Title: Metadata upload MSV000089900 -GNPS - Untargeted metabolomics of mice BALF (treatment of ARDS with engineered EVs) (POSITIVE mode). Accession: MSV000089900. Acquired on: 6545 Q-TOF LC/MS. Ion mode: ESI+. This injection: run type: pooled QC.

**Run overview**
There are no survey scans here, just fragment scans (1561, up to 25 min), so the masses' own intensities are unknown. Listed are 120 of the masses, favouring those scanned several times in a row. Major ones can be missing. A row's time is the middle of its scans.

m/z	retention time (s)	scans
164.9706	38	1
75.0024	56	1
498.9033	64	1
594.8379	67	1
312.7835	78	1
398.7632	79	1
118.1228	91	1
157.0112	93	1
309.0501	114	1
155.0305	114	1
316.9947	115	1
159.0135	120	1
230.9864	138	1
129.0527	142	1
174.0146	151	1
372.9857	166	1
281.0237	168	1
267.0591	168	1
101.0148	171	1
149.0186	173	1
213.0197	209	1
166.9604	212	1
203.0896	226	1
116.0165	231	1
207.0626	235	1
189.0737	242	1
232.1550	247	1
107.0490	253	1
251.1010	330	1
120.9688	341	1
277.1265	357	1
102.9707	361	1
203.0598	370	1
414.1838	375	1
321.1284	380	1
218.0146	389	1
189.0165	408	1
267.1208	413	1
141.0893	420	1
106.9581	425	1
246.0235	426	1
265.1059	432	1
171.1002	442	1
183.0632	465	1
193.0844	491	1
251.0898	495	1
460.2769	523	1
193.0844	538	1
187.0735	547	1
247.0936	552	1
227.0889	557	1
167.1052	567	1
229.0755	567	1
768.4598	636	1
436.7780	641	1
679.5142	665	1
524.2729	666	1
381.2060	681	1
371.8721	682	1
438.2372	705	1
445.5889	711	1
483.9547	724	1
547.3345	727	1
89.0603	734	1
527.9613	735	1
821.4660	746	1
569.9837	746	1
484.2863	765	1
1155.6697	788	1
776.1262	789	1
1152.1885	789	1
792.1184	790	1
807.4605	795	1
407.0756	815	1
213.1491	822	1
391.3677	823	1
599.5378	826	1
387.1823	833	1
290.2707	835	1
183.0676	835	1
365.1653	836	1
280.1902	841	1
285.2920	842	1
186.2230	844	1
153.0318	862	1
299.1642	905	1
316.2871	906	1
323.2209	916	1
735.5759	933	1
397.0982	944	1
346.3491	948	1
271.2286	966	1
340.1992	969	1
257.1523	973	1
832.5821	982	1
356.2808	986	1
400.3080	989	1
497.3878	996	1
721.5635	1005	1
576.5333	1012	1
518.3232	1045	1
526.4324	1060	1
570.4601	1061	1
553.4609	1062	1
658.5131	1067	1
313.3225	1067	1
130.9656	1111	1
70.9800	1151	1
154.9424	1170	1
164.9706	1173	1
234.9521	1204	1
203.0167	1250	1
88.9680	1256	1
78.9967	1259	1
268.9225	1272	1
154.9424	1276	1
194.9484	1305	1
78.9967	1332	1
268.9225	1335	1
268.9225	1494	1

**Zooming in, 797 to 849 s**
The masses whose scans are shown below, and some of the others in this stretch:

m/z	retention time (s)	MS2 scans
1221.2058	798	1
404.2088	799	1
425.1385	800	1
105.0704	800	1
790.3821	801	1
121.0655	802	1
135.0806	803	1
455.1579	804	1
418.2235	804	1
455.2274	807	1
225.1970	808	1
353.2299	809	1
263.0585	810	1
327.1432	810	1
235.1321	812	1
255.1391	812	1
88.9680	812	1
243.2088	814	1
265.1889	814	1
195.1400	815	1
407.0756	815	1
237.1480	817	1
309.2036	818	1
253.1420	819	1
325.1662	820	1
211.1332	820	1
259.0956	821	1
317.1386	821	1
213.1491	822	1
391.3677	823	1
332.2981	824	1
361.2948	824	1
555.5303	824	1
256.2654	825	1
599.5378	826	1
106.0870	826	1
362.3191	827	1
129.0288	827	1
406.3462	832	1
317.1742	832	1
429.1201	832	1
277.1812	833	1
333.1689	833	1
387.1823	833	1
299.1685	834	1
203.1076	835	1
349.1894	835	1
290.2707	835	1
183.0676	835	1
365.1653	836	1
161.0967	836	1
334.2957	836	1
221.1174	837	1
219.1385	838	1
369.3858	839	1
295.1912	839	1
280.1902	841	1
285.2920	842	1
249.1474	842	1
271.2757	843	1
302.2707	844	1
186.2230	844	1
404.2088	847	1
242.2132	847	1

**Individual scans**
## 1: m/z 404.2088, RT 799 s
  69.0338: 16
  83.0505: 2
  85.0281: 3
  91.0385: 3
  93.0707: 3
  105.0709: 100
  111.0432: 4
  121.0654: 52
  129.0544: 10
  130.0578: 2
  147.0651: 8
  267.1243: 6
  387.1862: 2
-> The ion is C22H30NO6+. Estimated probability 1.00.
Assigned peaks: 69.0338: C4H5O+; 105.0709: C8H9+; 111.0432: C6H7O2+; 121.0654: C8H9O+; 129.0544: C6H9O3+; 147.0651: C6H11O4+; 267.1243: C14H19O5+

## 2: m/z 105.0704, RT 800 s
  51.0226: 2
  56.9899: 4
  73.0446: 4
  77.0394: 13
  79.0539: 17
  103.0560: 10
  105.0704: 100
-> The ion is C8H9+. Estimated probability 1.00.
Assigned peaks: 51.0226: C4H3+; 77.0394: C6H5+; 79.0539: C6H7+; 105.0704: C8H9+ (precursor)

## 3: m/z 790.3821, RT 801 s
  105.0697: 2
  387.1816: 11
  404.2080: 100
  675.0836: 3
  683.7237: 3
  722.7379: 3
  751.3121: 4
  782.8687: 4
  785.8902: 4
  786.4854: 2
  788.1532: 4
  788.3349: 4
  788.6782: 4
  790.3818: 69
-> Ion C44H56NO12+, likely [2M+NH4]+ of C22H26O6; structure open. This ion alone may not settle the call. Estimated probability 0.91.
Assigned peaks: 387.1816: C22H27O6+; 404.2080: C22H30NO6+; 790.3818: C44H56NO12+ (precursor)

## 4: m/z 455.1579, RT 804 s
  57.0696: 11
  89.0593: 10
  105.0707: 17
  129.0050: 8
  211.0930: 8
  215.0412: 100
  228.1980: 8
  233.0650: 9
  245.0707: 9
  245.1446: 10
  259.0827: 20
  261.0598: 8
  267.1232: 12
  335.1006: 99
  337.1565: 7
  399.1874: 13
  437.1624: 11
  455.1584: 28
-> No confident match or formula.

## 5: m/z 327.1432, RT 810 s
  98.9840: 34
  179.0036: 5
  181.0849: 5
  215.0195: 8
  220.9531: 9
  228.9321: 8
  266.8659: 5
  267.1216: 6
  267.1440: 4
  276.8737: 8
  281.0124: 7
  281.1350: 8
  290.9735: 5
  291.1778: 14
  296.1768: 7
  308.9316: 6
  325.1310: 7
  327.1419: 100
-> The ion is C14H24NaO7+. This ion alone may not settle the call.

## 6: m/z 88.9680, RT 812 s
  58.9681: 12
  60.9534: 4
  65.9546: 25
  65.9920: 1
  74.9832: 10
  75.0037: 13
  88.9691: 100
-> Likely inorganic or metal-containing ion. This scan alone may not settle the call. Estimated probability 0.61.

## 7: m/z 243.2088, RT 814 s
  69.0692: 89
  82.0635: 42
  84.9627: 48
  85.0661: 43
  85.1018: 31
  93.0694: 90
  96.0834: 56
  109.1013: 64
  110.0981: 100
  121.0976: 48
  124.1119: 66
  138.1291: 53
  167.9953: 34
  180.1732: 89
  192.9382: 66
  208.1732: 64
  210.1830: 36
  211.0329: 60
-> Unassigned.

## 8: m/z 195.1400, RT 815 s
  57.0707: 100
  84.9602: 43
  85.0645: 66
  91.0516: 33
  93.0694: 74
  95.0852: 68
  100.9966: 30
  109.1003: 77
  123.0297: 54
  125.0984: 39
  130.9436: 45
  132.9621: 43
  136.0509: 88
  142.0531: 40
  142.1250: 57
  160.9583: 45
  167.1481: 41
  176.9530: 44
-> Tentative composition C12H19O2+. This scan alone may not settle the call.

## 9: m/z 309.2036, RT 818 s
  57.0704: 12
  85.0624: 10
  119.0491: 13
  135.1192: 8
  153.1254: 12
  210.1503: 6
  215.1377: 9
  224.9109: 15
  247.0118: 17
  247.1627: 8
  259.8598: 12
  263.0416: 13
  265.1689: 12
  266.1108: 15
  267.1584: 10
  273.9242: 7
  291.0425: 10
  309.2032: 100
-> Not annotated.

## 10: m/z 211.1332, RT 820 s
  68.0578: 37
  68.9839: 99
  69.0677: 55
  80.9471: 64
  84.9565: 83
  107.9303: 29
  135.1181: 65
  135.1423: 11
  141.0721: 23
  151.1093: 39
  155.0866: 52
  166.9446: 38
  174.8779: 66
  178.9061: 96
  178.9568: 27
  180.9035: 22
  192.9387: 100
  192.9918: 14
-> Tentative composition C12H19O3+. This spectrum alone may not be enough to confirm it. Some main peaks are unassigned, so the spectrum may be mixed.

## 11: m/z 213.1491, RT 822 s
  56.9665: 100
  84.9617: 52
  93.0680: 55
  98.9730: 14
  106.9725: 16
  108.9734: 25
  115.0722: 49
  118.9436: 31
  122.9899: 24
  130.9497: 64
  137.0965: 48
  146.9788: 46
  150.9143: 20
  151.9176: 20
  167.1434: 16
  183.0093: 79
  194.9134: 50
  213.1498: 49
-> Tentative composition C12H21O3+. Some main peaks are unassigned, so the spectrum may be mixed.

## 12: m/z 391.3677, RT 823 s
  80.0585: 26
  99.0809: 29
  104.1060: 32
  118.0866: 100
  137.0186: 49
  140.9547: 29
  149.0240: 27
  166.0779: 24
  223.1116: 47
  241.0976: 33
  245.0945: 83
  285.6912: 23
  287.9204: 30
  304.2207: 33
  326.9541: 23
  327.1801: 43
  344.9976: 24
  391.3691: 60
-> Tentative composition C23H48N2NaO+. This ion alone may not settle the call. Some main peaks are unassigned, so the spectrum may be mixed.

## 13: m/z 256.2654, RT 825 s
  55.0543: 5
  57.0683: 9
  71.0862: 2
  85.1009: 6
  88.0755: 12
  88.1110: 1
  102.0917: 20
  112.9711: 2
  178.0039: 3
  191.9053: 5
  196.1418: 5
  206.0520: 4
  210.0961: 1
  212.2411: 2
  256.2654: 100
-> Ion C16H34NO+, likely [M+H]+ of C16H33NO; structure open. Estimated probability 0.88.
Assigned peaks: 55.0543: C4H7+; 71.0862: C5H11+; 85.1009: C6H13+; 88.0755: C4H10NO+; 102.0917: C5H12NO+; 256.2654: C16H34NO+ (precursor)
Chance of each structure for C16H33NO [M+H]+: Palmitamide, CCCCCCCCCCCCCCCC(N)=O (33%); something else (67%)

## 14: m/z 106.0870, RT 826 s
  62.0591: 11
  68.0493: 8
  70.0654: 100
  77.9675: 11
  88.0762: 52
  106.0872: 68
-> Best structure, with high confidence: Diethanolamine, OCCNCCO (C4H11NO2, [M+H]+). Estimated probability 0.93. Likely class: Organonitrogen compounds.
Assigned peaks: 62.0591: C2H8NO+; 70.0654: C4H8N+; 88.0762: C4H10NO+; 106.0872: C4H12NO2+ (precursor)
Chance of each structure for C4H11NO2 [M+H]+: Diethanolamine, OCCNCCO (93%); something else (7%)

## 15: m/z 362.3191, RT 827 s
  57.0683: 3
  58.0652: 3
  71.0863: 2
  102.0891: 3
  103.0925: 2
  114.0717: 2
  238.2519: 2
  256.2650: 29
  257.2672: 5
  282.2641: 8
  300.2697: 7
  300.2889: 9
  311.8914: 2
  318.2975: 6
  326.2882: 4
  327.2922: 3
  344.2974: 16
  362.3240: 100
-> No confident match or formula.

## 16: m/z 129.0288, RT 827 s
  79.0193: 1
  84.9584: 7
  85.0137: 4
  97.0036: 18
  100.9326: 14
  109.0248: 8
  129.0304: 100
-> Likely inorganic or metal-containing ion. This scan alone may not settle the call. Estimated probability 0.73.

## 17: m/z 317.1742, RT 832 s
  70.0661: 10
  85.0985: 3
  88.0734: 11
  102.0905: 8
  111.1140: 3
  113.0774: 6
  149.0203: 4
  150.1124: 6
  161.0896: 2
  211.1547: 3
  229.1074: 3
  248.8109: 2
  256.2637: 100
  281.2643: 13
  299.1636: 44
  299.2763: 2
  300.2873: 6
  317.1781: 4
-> Precursor loses H2O to 299.1636.

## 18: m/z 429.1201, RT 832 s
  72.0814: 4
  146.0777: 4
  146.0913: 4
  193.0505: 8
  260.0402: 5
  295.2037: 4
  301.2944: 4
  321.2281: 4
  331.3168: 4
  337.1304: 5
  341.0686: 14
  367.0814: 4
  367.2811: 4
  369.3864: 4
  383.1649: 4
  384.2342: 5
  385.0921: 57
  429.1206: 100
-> [M+H]+ of C22H20O9; a weak lead is O=C1OCCOCCOC(=O)c2ccc(cc2)C(=O)OCCOC(=O)c2ccc1cc2 or something close to it. This scan alone may not settle the call. Estimated probability 0.50.
Assigned peaks: 193.0505: C10H9O4+; 341.0686: C18H13O7+; 367.0814: C20H15O7+; 385.0921: C20H17O8+; 429.1206: C22H21O9+ (precursor)
Chance of each structure for C22H20O9 [M+H]+: O=C1OCCOCCOC(=O)c2ccc(cc2)C(=O)OCCOC(=O)c2ccc1cc2 (29%); O=C1OCCOCCOC(=O)c2cccc(c2)C(=O)OCCOC(=O)c2cccc1c2 (13%); O=C1OCCOCCOC(=O)c2ccccc2C(=O)OCCOC(=O)c2ccccc21 (3%); something else (55%)

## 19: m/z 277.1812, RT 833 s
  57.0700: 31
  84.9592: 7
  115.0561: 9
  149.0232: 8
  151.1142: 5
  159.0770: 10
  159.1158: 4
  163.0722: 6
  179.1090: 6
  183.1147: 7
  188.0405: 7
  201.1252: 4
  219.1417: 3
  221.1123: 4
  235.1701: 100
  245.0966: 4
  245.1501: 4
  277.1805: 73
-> The ion is C17H25O3+. This scan alone may not settle the call. Estimated probability 0.94.
Assigned peaks: 57.0700: C4H9+; 149.0232: C8H5O3+; 235.1701: C15H23O2+; 277.1805: C17H25O3+ (precursor)

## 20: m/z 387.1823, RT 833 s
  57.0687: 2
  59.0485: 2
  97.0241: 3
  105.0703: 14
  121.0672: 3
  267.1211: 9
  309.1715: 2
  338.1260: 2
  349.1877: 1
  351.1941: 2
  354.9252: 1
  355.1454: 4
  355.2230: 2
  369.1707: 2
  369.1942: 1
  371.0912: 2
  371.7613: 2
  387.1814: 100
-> Tentative composition C22H27O6+.

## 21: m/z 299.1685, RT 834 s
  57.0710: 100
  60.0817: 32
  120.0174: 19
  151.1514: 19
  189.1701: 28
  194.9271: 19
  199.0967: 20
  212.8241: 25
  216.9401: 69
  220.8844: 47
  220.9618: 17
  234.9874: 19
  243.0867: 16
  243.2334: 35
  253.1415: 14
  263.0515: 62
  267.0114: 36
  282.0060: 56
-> Unassigned.

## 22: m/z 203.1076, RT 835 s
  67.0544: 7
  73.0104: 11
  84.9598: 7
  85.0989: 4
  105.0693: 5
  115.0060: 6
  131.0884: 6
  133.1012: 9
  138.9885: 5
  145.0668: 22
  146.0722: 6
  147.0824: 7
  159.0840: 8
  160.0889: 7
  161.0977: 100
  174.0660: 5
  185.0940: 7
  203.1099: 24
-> Tentative composition C13H15O2+. This scan alone may not settle the call. Estimated probability 0.75.
Assigned peaks: 67.0544: C5H7+; 105.0693: C8H9+; 133.1012: C10H13+; 161.0977: C11H13O+

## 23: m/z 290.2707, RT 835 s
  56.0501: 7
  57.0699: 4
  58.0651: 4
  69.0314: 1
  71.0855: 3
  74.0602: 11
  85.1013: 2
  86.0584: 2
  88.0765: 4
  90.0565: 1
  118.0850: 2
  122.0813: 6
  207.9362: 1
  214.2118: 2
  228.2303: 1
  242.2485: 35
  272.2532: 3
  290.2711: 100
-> Ion C16H36NO3+, likely [M+H]+ of C16H35NO3; structure open. Estimated probability 0.89.
Assigned peaks: 56.0501: C3H6N+; 57.0699: C4H9+; 58.0651: C3H8N+; 71.0855: C5H11+; 74.0602: C3H8NO+; 85.1013: C6H13+; 88.0765: C4H10NO+; 122.0813: C4H12NO3+; 242.2485: C15H32NO+; 290.2711: C16H36NO3+ (precursor)
Chance of each structure for C16H35NO3 [M+H]+: N,N-bis(2-hydroxyethyl)dodecan-1-amine oxide, CCCCCCCCCCCC[N+]([O-])(CCO)CCO (49%); something else (51%)

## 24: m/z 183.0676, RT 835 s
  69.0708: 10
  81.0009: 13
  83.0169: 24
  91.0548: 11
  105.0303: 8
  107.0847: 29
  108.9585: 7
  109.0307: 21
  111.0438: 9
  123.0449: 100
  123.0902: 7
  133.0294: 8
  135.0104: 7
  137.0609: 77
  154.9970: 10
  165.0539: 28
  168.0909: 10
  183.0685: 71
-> Precursor loses CH2O2 to 137.0609.

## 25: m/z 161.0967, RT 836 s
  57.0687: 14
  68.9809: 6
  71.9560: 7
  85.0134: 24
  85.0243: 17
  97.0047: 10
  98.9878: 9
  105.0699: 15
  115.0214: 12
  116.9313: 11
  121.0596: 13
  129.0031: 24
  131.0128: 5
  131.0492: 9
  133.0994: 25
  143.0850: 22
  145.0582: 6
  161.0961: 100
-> Tentative composition C11H13O+.

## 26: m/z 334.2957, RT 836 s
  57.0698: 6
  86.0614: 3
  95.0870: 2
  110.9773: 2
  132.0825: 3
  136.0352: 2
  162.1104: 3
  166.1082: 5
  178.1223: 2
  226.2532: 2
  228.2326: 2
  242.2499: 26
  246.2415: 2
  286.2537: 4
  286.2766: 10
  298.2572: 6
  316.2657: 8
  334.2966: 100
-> Ion C18H40NO4+, likely [M+H]+ of C18H39NO4; structure open. This scan alone may not settle the call. Estimated probability 0.87.
Assigned peaks: 57.0698: C4H9+; 86.0614: C4H8NO+; 166.1082: C6H16NO4+; 226.2532: C15H32N+; 228.2326: C14H30NO+; 242.2499: C15H32NO+; 246.2415: C14H32NO2+; 286.2766: C17H36NO2+; 334.2966: C18H40NO4+ (precursor)
Chance of each structure for C18H39NO4 [M+H]+: CCCCCCCCCCCC[N+]([O-])(CCO)CCOCCO (in silico) (11%); 3-[2,3-dihydroxypropyl(dodecyl)amino]propane-1,2-diol, CCCCCCCCCCCCN(CC(O)CO)CC(O)CO (10%); something else (79%)

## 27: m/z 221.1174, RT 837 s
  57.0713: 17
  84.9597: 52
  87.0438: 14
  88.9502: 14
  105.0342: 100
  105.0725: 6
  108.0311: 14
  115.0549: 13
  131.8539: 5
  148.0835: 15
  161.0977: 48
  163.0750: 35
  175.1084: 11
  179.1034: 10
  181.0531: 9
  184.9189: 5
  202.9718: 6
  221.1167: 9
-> Ion C13H17O3+, likely [M+H]+ of C13H16O3; structure open. Estimated probability 0.79.
Assigned peaks: 87.0438: C4H7O2+; 105.0342: C7H5O+; 115.0549: C9H7+; 161.0977: C11H13O+; 163.0750: C10H11O2+; 221.1167: C13H17O3+ (precursor)

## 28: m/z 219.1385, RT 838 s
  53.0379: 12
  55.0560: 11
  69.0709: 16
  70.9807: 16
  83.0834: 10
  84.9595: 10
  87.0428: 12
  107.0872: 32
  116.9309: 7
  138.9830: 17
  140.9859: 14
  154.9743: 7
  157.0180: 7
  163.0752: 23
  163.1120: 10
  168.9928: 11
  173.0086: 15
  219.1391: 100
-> Tentative composition C14H19O2+.

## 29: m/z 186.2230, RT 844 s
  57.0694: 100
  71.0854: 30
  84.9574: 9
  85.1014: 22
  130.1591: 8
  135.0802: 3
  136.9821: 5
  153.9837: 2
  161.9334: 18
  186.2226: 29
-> The ion is C12H28N+. Estimated probability 1.00.
Assigned peaks: 57.0694: C4H9+; 71.0854: C5H11+; 85.1014: C6H13+; 130.1591: C8H20N+; 186.2226: C12H28N+ (precursor)

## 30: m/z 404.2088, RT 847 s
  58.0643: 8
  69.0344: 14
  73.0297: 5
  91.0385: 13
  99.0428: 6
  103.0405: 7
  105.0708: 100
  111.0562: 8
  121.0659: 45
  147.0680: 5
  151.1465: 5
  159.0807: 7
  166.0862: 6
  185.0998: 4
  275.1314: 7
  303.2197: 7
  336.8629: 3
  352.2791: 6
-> Ion C22H30NO6+, likely [M+NH4]+ of C22H26O6; structure open. Estimated probability 0.92.
Assigned peaks: 69.0344: C4H5O+; 73.0297: C3H5O2+; 91.0385: C3H7O3+; 105.0708: C8H9+; 121.0659: C8H9O+; 159.0807: C11H11O+; 166.0862: C9H12NO2+
Chance of each structure for C22H26O6 [M+NH4]+: Cc1ccc(C2OC3COC(c4ccc(C)cc4)OC3C(C(O)CO)O2)cc1 (27%); Cc1ccc(C2OCC(C(O)C(O)C3COC(c4ccc(C)cc4)O3)O2)cc1 (9%); Cc1ccccc1C1OC2COC(c3ccccc3C)OC2C(C(O)CO)O1 (4%); Cc1ccc(C2OCC(C3OC(c4ccc(C)cc4)OC3C(O)CO)O2)cc1 (3%); something else (57%)

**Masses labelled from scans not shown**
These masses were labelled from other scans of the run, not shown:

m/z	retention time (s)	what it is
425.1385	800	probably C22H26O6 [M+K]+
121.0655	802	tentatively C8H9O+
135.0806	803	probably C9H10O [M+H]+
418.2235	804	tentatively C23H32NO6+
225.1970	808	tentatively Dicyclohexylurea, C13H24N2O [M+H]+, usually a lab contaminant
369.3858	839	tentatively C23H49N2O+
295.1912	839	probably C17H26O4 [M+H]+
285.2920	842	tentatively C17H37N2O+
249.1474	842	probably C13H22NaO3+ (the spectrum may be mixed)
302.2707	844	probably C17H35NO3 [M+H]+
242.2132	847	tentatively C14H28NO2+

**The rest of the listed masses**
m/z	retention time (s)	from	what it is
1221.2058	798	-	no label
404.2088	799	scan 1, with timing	probably [M+NH4]+ of the molecule that gives 425.1385 (C22H26O6)
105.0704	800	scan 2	C8H9+
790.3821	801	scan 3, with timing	probably [2M+NH4]+ of the molecule that gives 425.1385 (C22H26O6)
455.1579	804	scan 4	no label
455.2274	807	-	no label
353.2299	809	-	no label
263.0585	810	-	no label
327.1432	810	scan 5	probably C14H24NaO7+
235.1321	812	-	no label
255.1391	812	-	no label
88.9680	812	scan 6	probably an inorganic or metal-containing ion
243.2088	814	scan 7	no label
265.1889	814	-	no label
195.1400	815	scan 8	tentatively C12H19O2+
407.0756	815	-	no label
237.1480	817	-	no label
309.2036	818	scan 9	no label
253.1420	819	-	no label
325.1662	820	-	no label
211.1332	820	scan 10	tentatively C12H19O3+ (the spectrum may be mixed)
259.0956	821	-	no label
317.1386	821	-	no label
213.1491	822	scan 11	tentatively C12H21O3+ (the spectrum may be mixed)
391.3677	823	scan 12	tentatively C23H48N2NaO+ (the spectrum may be mixed)
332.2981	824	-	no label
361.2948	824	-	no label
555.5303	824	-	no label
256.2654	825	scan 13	probably C16H33NO [M+H]+
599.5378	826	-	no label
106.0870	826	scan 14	Diethanolamine, C4H11NO2 [M+H]+, usually a lab contaminant
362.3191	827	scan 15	no label
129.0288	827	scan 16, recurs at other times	probably an inorganic or metal-containing ion (perhaps background, or a peak's tail)
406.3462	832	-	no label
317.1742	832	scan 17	no label
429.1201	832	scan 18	tentatively O=C1OCCOCCOC(=O)c2ccc(cc2)C(=O)OCCOC(=O)c2ccc1cc2 or an isomer, C22H20O9 [M+H]+, usually a lab contaminant
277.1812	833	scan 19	probably C17H25O3+
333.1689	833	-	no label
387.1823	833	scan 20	tentatively C22H27O6+
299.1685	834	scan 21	no label
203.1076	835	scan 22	tentatively C13H15O2+
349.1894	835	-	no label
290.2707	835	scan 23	probably C16H35NO3 [M+H]+
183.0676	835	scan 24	no label
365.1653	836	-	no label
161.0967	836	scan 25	tentatively C11H13O+
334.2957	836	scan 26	probably C18H39NO4 [M+H]+
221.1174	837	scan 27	probably C13H16O3 [M+H]+
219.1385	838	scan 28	tentatively C14H19O2+
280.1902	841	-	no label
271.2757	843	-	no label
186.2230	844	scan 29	C12H28N+
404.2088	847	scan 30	probably C22H26O6 [M+NH4]+

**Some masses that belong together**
- At 800 s, 3 masses probably come from one molecule, C22H26O6: 425.1385 [M+K]+, 404.2088 [M+NH4]+ and 790.3821 [2M+NH4]+.